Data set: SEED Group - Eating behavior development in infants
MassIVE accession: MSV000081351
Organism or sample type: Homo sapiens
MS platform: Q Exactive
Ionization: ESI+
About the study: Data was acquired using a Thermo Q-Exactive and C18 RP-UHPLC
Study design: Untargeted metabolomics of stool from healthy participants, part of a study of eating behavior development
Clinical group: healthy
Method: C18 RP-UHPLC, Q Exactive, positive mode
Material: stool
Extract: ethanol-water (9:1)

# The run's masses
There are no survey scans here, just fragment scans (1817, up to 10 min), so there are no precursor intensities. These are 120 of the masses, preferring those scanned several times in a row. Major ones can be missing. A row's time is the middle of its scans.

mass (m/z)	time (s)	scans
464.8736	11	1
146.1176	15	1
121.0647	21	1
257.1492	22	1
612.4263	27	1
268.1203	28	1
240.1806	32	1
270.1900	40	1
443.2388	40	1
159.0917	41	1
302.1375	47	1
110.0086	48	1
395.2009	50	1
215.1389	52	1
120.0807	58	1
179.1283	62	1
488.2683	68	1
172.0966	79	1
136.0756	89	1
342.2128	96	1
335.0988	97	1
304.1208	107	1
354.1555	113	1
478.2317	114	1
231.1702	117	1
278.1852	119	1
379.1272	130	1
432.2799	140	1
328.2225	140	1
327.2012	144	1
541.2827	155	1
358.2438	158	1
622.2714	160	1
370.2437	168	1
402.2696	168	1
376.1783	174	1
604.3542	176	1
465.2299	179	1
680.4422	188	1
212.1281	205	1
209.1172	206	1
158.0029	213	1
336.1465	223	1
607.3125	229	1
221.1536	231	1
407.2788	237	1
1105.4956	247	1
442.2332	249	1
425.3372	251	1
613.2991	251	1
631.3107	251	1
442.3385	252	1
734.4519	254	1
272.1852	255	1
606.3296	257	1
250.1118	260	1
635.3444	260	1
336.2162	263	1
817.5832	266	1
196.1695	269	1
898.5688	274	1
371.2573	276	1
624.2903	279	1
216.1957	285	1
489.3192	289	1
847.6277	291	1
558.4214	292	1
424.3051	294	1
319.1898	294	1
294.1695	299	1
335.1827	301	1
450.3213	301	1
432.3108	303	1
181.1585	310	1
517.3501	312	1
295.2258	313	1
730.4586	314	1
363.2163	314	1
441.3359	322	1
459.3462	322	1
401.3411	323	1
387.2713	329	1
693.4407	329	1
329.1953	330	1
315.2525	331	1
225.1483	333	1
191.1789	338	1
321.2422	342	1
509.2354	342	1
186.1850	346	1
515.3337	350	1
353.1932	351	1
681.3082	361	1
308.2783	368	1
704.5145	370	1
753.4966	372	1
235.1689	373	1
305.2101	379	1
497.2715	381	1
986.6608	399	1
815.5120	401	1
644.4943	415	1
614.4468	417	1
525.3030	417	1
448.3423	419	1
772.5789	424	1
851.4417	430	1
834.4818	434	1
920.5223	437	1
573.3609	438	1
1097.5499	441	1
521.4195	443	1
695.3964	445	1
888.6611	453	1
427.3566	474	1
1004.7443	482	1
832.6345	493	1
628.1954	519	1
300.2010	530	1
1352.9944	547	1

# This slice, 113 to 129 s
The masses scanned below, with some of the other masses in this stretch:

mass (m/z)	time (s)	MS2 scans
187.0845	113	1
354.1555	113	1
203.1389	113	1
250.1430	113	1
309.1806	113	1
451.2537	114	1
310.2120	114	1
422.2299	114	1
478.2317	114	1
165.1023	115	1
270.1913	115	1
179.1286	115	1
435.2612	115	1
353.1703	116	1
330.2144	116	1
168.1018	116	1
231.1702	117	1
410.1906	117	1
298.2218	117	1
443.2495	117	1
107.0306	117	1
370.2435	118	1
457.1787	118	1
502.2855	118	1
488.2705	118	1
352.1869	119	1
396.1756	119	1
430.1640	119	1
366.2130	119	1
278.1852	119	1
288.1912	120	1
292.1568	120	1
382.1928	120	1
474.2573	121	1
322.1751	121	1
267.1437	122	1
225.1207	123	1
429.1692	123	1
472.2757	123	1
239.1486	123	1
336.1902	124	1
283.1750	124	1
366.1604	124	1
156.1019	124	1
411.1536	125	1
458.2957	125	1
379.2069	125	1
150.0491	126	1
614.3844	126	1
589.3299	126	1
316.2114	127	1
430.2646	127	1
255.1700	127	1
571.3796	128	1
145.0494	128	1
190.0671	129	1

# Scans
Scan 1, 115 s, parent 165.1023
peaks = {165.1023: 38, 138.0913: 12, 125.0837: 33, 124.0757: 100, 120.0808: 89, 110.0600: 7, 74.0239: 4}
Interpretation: Ion formula C9H13N2O+; adduct and structure open. Confidence 0.99.
Annotated peaks:
  m/z 165.1023 C9H13N2O+ (precursor)
  m/z 138.0913 C8H12NO+
  m/z 124.0757 C7H10NO+
  m/z 120.0808 C8H10N+
  m/z 110.0600 C6H8NO+

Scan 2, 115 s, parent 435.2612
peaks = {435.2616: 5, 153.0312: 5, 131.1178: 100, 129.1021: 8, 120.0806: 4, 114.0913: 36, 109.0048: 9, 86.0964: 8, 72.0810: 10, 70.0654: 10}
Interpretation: Tentative formulas, best first: C20H40N2O6P+ 0.55. Top candidate: [M+H]+ of C20H39N2O6P. If C20H40N2O6P+: fragments: 153.0312 C4H10O4P+, 131.1178 C6H15N2O+, 129.1021 C6H13N2O+, 120.0806 C8H10N+, 114.0913 C6H12NO+, 109.0048 C2H6O3P+, 86.0964 C5H12N+, 72.0810 C4H10N+, 70.0654 C4H8N+. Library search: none.

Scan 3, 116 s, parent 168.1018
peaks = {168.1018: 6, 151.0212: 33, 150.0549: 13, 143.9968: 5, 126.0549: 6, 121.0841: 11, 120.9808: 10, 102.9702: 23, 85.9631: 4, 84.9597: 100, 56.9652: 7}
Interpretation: Tentative composition C9H14NO2+. Some main peaks are unassigned, so the spectrum may be mixed.

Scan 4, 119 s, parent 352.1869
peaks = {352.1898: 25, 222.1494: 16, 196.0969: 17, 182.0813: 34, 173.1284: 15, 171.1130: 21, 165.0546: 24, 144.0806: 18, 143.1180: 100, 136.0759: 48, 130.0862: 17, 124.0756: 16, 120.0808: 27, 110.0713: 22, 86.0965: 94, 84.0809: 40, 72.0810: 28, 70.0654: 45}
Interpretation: Ion C17H26N3O5+, likely [M+H]+ of C17H25N3O5; structure open. Confidence 0.95.
Annotated peaks:
  m/z 352.1898 C17H26N3O5+ (precursor)
  m/z 222.1494 C13H20NO2+
  m/z 196.0969 C10H14NO3+
  m/z 182.0813 C9H12NO3+
  m/z 173.1284 C8H17N2O2+
  m/z 171.1130 C8H15N2O2+
  m/z 165.0546 C9H9O3+
  m/z 144.0806 C10H10N+
  m/z 143.1180 C7H15N2O+
  m/z 136.0759 C8H10NO+
  m/z 130.0862 C6H12NO2+
  m/z 124.0756 C7H10NO+
  m/z 120.0808 C8H10N+
  m/z 110.0713 C5H8N3+
  m/z 86.0965 C5H12N+
  m/z 84.0809 C5H10N+
  m/z 72.0810 C4H10N+
  m/z 70.0654 C4H8N+
Candidates for C17H25N3O5 [M+H]+, with the chance of each:
  0.07 Gly-Leu-Tyr, CC(C)CC(NC(=O)CN)C(=O)NC(Cc1ccc(O)cc1)C(=O)O
  0.06 Gly-Ile-Tyr, CCC(C)C(NC(=O)CN)C(=O)NC(Cc1ccc(O)cc1)C(=O)O
  0.06 Ile-Gly-Tyr, CCC(C)C(N)C(=O)NCC(=O)NC(Cc1ccc(O)cc1)C(=O)O
  0.05 Leu-Gly-Tyr, CC(C)CC(N)C(=O)NCC(=O)NC(Cc1ccc(O)cc1)C(=O)O
  0.76 other

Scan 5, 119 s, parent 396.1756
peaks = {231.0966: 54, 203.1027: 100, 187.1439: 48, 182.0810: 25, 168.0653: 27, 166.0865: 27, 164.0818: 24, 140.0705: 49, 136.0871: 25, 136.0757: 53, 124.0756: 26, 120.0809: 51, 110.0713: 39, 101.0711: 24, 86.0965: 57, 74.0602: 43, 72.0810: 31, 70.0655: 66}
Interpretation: Tentatively Thr-Glu-Phe, CC(O)C(N)C(=O)NC(CCC(=O)O)C(=O)NC(Cc1ccccc1)C(=O)O or a related isomer (C18H25N3O7, [M+H]+). Confidence 0.50.
Annotated peaks:
  m/z 231.0966 C9H15N2O5+
  m/z 203.1027 C8H15N2O4+
  m/z 187.1439 C9H19N2O2+
  m/z 182.0810 C9H12NO3+
  m/z 168.0653 C8H10NO3+
  m/z 166.0865 C9H12NO2+
  m/z 164.0818 C8H10N3O+
  m/z 140.0705 C7H10NO2+
  m/z 136.0871 C7H10N3+
  m/z 136.0757 C8H10NO+
  m/z 124.0756 C7H10NO+
  m/z 120.0809 C8H10N+
  m/z 110.0713 C5H8N3+
  m/z 101.0711 C4H9N2O+
  m/z 86.0965 C5H12N+
  m/z 74.0602 C3H8NO+
  m/z 72.0810 C4H10N+
  m/z 70.0655 C4H8N+

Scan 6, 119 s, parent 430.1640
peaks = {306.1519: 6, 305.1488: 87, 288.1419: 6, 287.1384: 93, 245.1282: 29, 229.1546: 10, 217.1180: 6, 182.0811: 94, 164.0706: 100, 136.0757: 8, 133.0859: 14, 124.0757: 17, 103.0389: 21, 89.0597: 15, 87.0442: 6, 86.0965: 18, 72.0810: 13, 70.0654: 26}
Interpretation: Tentative formulas, best first: C18H28N3O7S+ 0.50. Top candidate: [M+H]+ of C18H27N3O7S. If C18H28N3O7S+: assigned product ions: 305.1488 C16H21N2O4+, 287.1384 C16H19N2O3+, 245.1282 C14H17N2O2+, 229.1546 C11H21N2O3+, 217.1180 C9H17N2O4+, 182.0811 C9H12NO3+, 164.0706 C9H10NO2+, 136.0757 C8H10NO+, 133.0859 C6H13O3+, 124.0757 C7H10NO+, 103.0389 C4H7O3+, 89.0597 C4H9O2+, 87.0442 C4H7O2+, 86.0965 C5H12N+, 72.0810 C4H10N+, 70.0654 C4H8N+. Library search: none.

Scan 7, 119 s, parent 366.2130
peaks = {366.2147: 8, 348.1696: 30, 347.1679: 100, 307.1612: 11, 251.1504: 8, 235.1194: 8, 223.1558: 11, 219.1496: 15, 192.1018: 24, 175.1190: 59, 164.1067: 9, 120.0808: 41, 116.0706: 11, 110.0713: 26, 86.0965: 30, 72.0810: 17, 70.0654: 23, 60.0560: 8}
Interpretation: Ion formula C17H28N5O4+; adduct and structure open. Confidence 0.96. Likely class: Carboxylic acids and derivatives. A better scan would help confirm this.
Annotated peaks:
  m/z 366.2147 C17H28N5O4+ (precursor)
  m/z 251.1504 C12H19N4O2+
  m/z 235.1194 C11H15N4O2+
  m/z 223.1558 C11H19N4O+
  m/z 219.1496 C13H19N2O+
  m/z 192.1018 C11H14NO2+
  m/z 175.1190 C6H15N4O2+
  m/z 164.1067 C10H14NO+
  m/z 120.0808 C8H10N+
  m/z 116.0706 C5H10NO2+
  m/z 110.0713 C5H8N3+
  m/z 86.0965 C5H12N+
  m/z 72.0810 C4H10N+
  m/z 70.0654 C4H8N+

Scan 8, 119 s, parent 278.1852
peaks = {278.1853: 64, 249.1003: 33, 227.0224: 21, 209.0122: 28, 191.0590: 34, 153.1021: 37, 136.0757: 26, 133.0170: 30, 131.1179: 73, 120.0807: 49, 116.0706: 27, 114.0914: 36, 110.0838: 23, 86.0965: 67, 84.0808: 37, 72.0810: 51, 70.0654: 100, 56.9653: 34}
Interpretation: Tentative composition C15H24N3O2+. A better scan would help confirm this. Confidence 0.76.
Annotated peaks:
  m/z 278.1853 C15H24N3O2+ (precursor)
  m/z 153.1021 C8H13N2O+
  m/z 136.0757 C8H10NO+
  m/z 131.1179 C6H15N2O+
  m/z 120.0807 C8H10N+
  m/z 116.0706 C5H10NO2+
  m/z 114.0914 C6H12NO+
  m/z 86.0965 C5H12N+
  m/z 84.0808 C5H10N+
  m/z 72.0810 C4H10N+
  m/z 70.0654 C4H8N+

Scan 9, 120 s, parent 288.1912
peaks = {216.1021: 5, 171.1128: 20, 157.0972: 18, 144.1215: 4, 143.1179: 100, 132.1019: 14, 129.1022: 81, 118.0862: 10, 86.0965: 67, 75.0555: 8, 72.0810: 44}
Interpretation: Ion C13H26N3O4+, likely [M+H]+ of C13H25N3O4; structure open. Confidence 0.99.
Annotated peaks:
  m/z 171.1128 C8H15N2O2+
  m/z 157.0972 C7H13N2O2+
  m/z 143.1179 C7H15N2O+
  m/z 132.1019 C6H14NO2+
  m/z 129.1022 C6H13N2O+
  m/z 118.0862 C5H12NO2+
  m/z 86.0965 C5H12N+
  m/z 75.0555 C2H7N2O+
  m/z 72.0810 C4H10N+
Candidates for C13H25N3O4 [M+H]+, with the chance of each:
  0.23 Gly-Ile-Val, CCC(C)C(NC(=O)CN)C(=O)NC(C(=O)O)C(C)C
  0.07 Gly-Leu-Val, CC(C)CC(NC(=O)CN)C(=O)NC(C(=O)O)C(C)C
  0.70 other

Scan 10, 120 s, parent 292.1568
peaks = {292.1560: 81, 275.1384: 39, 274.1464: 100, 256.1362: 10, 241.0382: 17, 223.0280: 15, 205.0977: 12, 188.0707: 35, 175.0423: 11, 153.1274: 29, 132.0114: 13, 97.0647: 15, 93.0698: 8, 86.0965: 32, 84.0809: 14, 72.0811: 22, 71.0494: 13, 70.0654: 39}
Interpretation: Ion C13H26NO4S+, likely [M+H]+ of C13H25NO4S; structure open. Confidence 0.90.
Annotated peaks:
  m/z 292.1560 C13H26NO4S+ (precursor)
  m/z 274.1464 C13H24NO3S+
  m/z 256.1362 C13H22NO2S+
  m/z 175.0423 C7H11O3S+
  m/z 153.1274 C10H17O+
  m/z 132.0114 C4H6NO2S+
  m/z 97.0647 C6H9O+
  m/z 93.0698 C7H9+
  m/z 86.0965 C5H12N+
  m/z 84.0809 C5H10N+
  m/z 72.0811 C4H10N+
  m/z 71.0494 C4H7O+
  m/z 70.0654 C4H8N+

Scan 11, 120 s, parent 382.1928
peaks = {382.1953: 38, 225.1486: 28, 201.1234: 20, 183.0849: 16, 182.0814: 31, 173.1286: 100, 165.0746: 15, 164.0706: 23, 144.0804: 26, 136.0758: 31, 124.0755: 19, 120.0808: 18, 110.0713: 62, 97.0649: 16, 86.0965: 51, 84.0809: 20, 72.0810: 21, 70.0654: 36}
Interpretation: Low-mass fragments fit 173.1286 C8H17N2O2+, 144.0804 C10H10N+, 136.0758 C8H10NO+, 120.0808 C8H10N+, 110.0713 C5H8N3+, 97.0649 C6H9O+, 86.0965 C5H12N+, 84.0809 C5H10N+, 72.0810 C4H10N+, 70.0654 C4H8N+. No formula scored well. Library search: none.

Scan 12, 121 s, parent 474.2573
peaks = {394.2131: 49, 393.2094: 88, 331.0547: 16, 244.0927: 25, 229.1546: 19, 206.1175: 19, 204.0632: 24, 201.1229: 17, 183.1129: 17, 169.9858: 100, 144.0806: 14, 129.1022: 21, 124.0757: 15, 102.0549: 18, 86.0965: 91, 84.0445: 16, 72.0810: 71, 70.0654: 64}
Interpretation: Tentative composition C20H36N5O8+. This spectrum alone may not be enough to confirm it. Confidence 0.52.
Annotated peaks:
  m/z 244.0927 C9H14N3O5+
  m/z 229.1546 C11H21N2O3+
  m/z 206.1175 C12H16NO2+
  m/z 201.1229 C9H17N2O3+
  m/z 183.1129 C9H15N2O2+
  m/z 144.0806 C10H10N+
  m/z 129.1022 C6H13N2O+
  m/z 124.0757 C7H10NO+
  m/z 102.0549 C4H8NO2+
  m/z 86.0965 C5H12N+
  m/z 84.0445 C4H6NO+
  m/z 72.0810 C4H10N+
  m/z 70.0654 C4H8N+

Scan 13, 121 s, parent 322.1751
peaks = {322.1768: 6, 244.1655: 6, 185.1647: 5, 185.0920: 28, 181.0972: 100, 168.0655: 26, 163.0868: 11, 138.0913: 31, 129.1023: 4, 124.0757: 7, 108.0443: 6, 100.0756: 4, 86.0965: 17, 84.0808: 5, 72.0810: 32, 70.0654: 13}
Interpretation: Low-mass fragments fit 168.0655 C8H10NO3+, 138.0913 C8H12NO+, 124.0757 C7H10NO+, 108.0443 C6H6NO+, 86.0965 C5H12N+, 84.0808 C5H10N+, 72.0810 C4H10N+, 70.0654 C4H8N+. Tentative formulas, best first: C16H24N3O4+ 0.28. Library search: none.

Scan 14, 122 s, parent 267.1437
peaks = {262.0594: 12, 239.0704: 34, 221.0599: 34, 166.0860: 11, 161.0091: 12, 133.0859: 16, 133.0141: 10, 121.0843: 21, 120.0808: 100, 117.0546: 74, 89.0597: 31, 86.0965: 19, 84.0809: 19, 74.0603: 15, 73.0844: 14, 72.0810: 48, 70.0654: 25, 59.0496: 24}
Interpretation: Low-mass fragments fit 133.0859 C6H13O3+, 120.0808 C8H10N+, 117.0546 C5H9O3+, 89.0597 C4H9O2+, 86.0965 C5H12N+, 84.0809 C5H10N+, 74.0603 C3H8NO+, 72.0810 C4H10N+, 70.0654 C4H8N+, 59.0496 C3H7O+. No formula scored well. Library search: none.

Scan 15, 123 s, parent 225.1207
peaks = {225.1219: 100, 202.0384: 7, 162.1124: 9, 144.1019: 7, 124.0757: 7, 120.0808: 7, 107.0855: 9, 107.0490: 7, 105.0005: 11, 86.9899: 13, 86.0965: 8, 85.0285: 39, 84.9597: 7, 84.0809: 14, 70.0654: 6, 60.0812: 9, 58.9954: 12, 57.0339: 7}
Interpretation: Tentative composition C9H18N2NaO3+. Another ion of the same compound would help confirm this. Confidence 0.77.
Annotated peaks:
  m/z 225.1219 C9H18N2NaO3+ (precursor)
  m/z 162.1124 C7H16NO3+
  m/z 144.1019 C7H14NO2+
  m/z 124.0757 C7H10NO+
  m/z 120.0808 C8H10N+
  m/z 107.0855 C8H11+
  m/z 107.0490 C7H7O+
  m/z 86.0965 C5H12N+
  m/z 85.0285 C4H5O2+
  m/z 84.0809 C5H10N+
  m/z 70.0654 C4H8N+
  m/z 60.0812 C3H10N+
  m/z 57.0339 C3H5O+

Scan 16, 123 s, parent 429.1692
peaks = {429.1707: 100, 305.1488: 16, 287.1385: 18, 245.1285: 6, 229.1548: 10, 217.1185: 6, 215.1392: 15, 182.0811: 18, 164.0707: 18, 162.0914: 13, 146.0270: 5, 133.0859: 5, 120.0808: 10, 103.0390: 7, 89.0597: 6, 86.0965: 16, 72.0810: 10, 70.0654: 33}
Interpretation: Low-mass fragments fit 133.0859 C6H13O3+, 120.0808 C8H10N+, 103.0390 C4H7O3+, 89.0597 C4H9O2+, 86.0965 C5H12N+, 72.0810 C4H10N+, 70.0654 C4H8N+. Tentative formulas, best first: C19H29N2O7S+ 0.24. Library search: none.

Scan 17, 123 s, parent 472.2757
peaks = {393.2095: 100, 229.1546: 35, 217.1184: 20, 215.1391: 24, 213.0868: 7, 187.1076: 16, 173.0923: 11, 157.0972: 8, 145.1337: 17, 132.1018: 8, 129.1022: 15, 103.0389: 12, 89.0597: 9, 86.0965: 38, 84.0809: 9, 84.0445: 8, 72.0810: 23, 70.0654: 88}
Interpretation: Tentative composition C21H38N5O7+. This spectrum alone may not be enough to confirm it. Confidence 0.54.
Annotated peaks:
  m/z 229.1546 C11H21N2O3+
  m/z 217.1184 C9H17N2O4+
  m/z 215.1391 C10H19N2O3+
  m/z 213.0868 C9H13N2O4+
  m/z 187.1076 C8H15N2O3+
  m/z 173.0923 C7H13N2O3+
  m/z 157.0972 C7H13N2O2+
  m/z 145.1337 C7H17N2O+
  m/z 132.1018 C6H14NO2+
  m/z 129.1022 C6H13N2O+
  m/z 103.0389 C4H7O3+
  m/z 89.0597 C4H9O2+
  m/z 86.0965 C5H12N+
  m/z 84.0809 C5H10N+
  m/z 84.0445 C4H6NO+
  m/z 72.0810 C4H10N+
  m/z 70.0654 C4H8N+

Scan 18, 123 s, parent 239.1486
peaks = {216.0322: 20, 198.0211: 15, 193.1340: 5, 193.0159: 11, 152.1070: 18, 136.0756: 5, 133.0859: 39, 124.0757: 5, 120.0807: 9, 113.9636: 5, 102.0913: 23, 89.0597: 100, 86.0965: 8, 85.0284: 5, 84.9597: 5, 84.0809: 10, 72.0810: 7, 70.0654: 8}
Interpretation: Low-mass fragments fit 152.1070 C9H14NO+, 136.0756 C8H10NO+, 133.0859 C6H13O3+, 120.0807 C8H10N+, 102.0913 C5H12NO+, 89.0597 C4H9O2+, 86.0965 C5H12N+, 84.0809 C5H10N+, 72.0810 C4H10N+, 70.0654 C4H8N+. No formula scored well. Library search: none.

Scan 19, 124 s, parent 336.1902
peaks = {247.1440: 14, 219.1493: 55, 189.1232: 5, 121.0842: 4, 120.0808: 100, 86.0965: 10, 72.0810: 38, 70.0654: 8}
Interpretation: Ion C17H26N3O4+, likely [M+H]+ of C17H25N3O4; structure open. Confidence 0.99.
Annotated peaks:
  m/z 247.1440 C14H19N2O2+
  m/z 219.1493 C13H19N2O+
  m/z 189.1232 C8H17N2O3+
  m/z 120.0808 C8H10N+
  m/z 86.0965 C5H12N+
  m/z 72.0810 C4H10N+
  m/z 70.0654 C4H8N+
Candidates for C17H25N3O4 [M+H]+, with the chance of each:
  0.45 Phe-Val-Ala, CC(NC(=O)C(NC(=O)C(N)Cc1ccccc1)C(C)C)C(=O)O
  0.08 Phe-Ala-Val, CC(NC(=O)C(N)Cc1ccccc1)C(=O)NC(C(=O)O)C(C)C
  0.47 other

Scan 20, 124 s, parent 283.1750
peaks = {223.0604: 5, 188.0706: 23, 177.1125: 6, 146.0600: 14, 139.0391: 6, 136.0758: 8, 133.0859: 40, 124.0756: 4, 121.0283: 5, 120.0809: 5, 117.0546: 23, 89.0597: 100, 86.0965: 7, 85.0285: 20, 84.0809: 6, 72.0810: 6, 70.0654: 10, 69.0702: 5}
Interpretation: Low-mass fragments fit 136.0758 C8H10NO+, 133.0859 C6H13O3+, 120.0809 C8H10N+, 89.0597 C4H9O2+, 86.0965 C5H12N+, 84.0809 C5H10N+, 72.0810 C4H10N+, 70.0654 C4H8N+. No formula scored well. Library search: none.

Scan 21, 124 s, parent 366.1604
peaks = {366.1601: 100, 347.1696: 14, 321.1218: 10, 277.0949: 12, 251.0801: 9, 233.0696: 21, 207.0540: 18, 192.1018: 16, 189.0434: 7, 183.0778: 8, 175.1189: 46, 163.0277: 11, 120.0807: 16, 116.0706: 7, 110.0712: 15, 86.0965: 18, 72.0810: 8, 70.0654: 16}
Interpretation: Low-mass fragments fit 120.0807 C8H10N+, 116.0706 C5H10NO2+, 110.0712 C5H8N3+, 86.0965 C5H12N+, 72.0810 C4H10N+, 70.0654 C4H8N+. No formula scored well. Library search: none.

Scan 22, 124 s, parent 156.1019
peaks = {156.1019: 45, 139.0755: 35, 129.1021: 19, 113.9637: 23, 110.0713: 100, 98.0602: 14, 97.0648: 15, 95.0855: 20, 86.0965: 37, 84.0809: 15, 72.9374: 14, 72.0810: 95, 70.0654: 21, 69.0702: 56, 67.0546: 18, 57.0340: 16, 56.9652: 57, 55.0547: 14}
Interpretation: Ion C8H14NO2+, likely [M+H]+ of C8H13NO2; structure open. Confidence 0.86.
Annotated peaks:
  m/z 156.1019 C8H14NO2+ (precursor)
  m/z 139.0755 C8H11O2+
  m/z 98.0602 C5H8NO+
  m/z 97.0648 C6H9O+
  m/z 95.0855 C7H11+
  m/z 86.0965 C5H12N+
  m/z 84.0809 C5H10N+
  m/z 72.0810 C4H10N+
  m/z 70.0654 C4H8N+
  m/z 69.0702 C5H9+
  m/z 67.0546 C5H7+
  m/z 57.0340 C3H5O+
  m/z 55.0547 C4H7+
Candidates for C8H13NO2 [M+H]+, with the chance of each:
  0.25 Bemegride, CCC1(C)CC(=O)NC(=O)C1
  0.75 other

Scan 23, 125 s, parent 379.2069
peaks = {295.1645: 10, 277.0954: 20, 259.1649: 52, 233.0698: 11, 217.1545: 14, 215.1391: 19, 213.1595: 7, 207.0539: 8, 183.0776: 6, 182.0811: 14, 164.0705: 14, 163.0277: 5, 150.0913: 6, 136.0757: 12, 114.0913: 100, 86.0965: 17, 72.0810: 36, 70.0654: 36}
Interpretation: Ion C16H31N2O8+, likely [M+H]+ of C16H30N2O8; structure open. Confidence 0.93. Likely class: Carboxylic acids and derivatives.
Annotated peaks:
  m/z 295.1645 C15H23N2O4+
  m/z 259.1649 C12H23N2O4+
  m/z 217.1545 C10H21N2O3+
  m/z 215.1391 C10H19N2O3+
  m/z 213.1595 C11H21N2O2+
  m/z 182.0811 C9H12NO3+
  m/z 164.0705 C9H10NO2+
  m/z 150.0913 C9H12NO+
  m/z 136.0757 C8H10NO+
  m/z 114.0913 C6H12NO+
  m/z 86.0965 C5H12N+
  m/z 72.0810 C4H10N+
  m/z 70.0654 C4H8N+

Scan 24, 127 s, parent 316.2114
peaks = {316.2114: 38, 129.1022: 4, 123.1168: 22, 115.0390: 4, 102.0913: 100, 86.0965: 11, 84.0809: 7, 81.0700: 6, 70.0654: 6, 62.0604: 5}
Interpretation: Ion C16H30NO5+, likely [M+H]+ of C16H29NO5; structure open. Confidence 0.96. Likely class: Fatty Acyls.
Annotated peaks:
  m/z 316.2114 C16H30NO5+ (precursor)
  m/z 123.1168 C9H15+
  m/z 115.0390 C5H7O3+
  m/z 102.0913 C5H12NO+
  m/z 86.0965 C5H12N+
  m/z 84.0809 C5H10N+
  m/z 81.0700 C6H9+
  m/z 70.0654 C4H8N+
  m/z 62.0604 C2H8NO+
Candidates for C16H29NO5 [M+H]+, with the chance of each:
  0.10 COC(=O)CCC(=O)OCCN1C(C)(C)CC(O)CC1(C)C
  0.04 CC1(C)CC(OC(=O)CCCC(=O)O)CC(C)(C)N1CCO (in silico)
  0.04 COC(=O)CCC(=O)OC1CC(C)(C)N(CCO)C(C)(C)C1 (in silico)
  0.82 other

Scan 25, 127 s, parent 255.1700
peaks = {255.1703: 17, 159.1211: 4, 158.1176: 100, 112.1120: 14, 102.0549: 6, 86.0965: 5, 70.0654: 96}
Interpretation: Ion C13H23N2O3+, likely [M+H]+ of C13H22N2O3; structure open. Confidence 0.76.
Annotated peaks:
  m/z 255.1703 C13H23N2O3+ (precursor)
  m/z 158.1176 C8H16NO2+
  m/z 112.1120 C7H14N+
  m/z 102.0549 C4H8NO2+
  m/z 86.0965 C5H12N+
  m/z 70.0654 C4H8N+

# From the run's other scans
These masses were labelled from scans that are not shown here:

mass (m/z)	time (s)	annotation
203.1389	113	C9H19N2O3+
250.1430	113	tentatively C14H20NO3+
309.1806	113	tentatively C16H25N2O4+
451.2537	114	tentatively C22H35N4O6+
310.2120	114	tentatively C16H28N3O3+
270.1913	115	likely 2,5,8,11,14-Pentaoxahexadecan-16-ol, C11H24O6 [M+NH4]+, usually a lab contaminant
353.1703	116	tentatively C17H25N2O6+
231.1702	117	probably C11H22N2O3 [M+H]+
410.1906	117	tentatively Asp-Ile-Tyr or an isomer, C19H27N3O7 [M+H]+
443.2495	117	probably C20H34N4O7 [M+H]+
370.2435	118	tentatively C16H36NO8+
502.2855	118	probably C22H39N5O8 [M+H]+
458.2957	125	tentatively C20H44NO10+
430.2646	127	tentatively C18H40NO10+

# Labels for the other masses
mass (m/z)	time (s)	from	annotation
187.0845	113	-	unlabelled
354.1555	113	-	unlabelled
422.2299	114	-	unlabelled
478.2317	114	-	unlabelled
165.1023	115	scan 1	C9H13N2O+
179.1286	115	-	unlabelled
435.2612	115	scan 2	unlabelled
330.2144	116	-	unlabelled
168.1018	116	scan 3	tentatively C9H14NO2+ (the spectrum may be mixed)
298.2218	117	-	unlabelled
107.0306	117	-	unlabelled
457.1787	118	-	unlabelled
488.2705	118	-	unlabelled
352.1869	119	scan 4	probably C17H25N3O5 [M+H]+
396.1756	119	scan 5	tentatively Thr-Glu-Phe or an isomer, C18H25N3O7 [M+H]+
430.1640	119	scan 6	unlabelled
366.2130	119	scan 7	probably C17H28N5O4+
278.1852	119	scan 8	tentatively C15H24N3O2+
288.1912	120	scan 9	probably C13H25N3O4 [M+H]+
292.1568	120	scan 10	probably C13H25NO4S [M+H]+
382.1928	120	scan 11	unlabelled
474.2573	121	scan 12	tentatively C20H36N5O8+
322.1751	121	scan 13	unlabelled
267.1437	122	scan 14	unlabelled
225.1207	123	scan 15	tentatively C9H18N2NaO3+
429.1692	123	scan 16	unlabelled
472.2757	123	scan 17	tentatively C21H38N5O7+
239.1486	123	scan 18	unlabelled
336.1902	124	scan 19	probably C17H25N3O4 [M+H]+
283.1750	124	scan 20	unlabelled
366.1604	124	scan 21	unlabelled
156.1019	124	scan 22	probably C8H13NO2 [M+H]+
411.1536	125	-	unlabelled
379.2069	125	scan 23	probably C16H30N2O8 [M+H]+
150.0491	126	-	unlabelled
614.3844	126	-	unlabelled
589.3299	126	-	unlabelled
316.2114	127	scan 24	probably C16H29NO5 [M+H]+
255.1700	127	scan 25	probably C13H22N2O3 [M+H]+
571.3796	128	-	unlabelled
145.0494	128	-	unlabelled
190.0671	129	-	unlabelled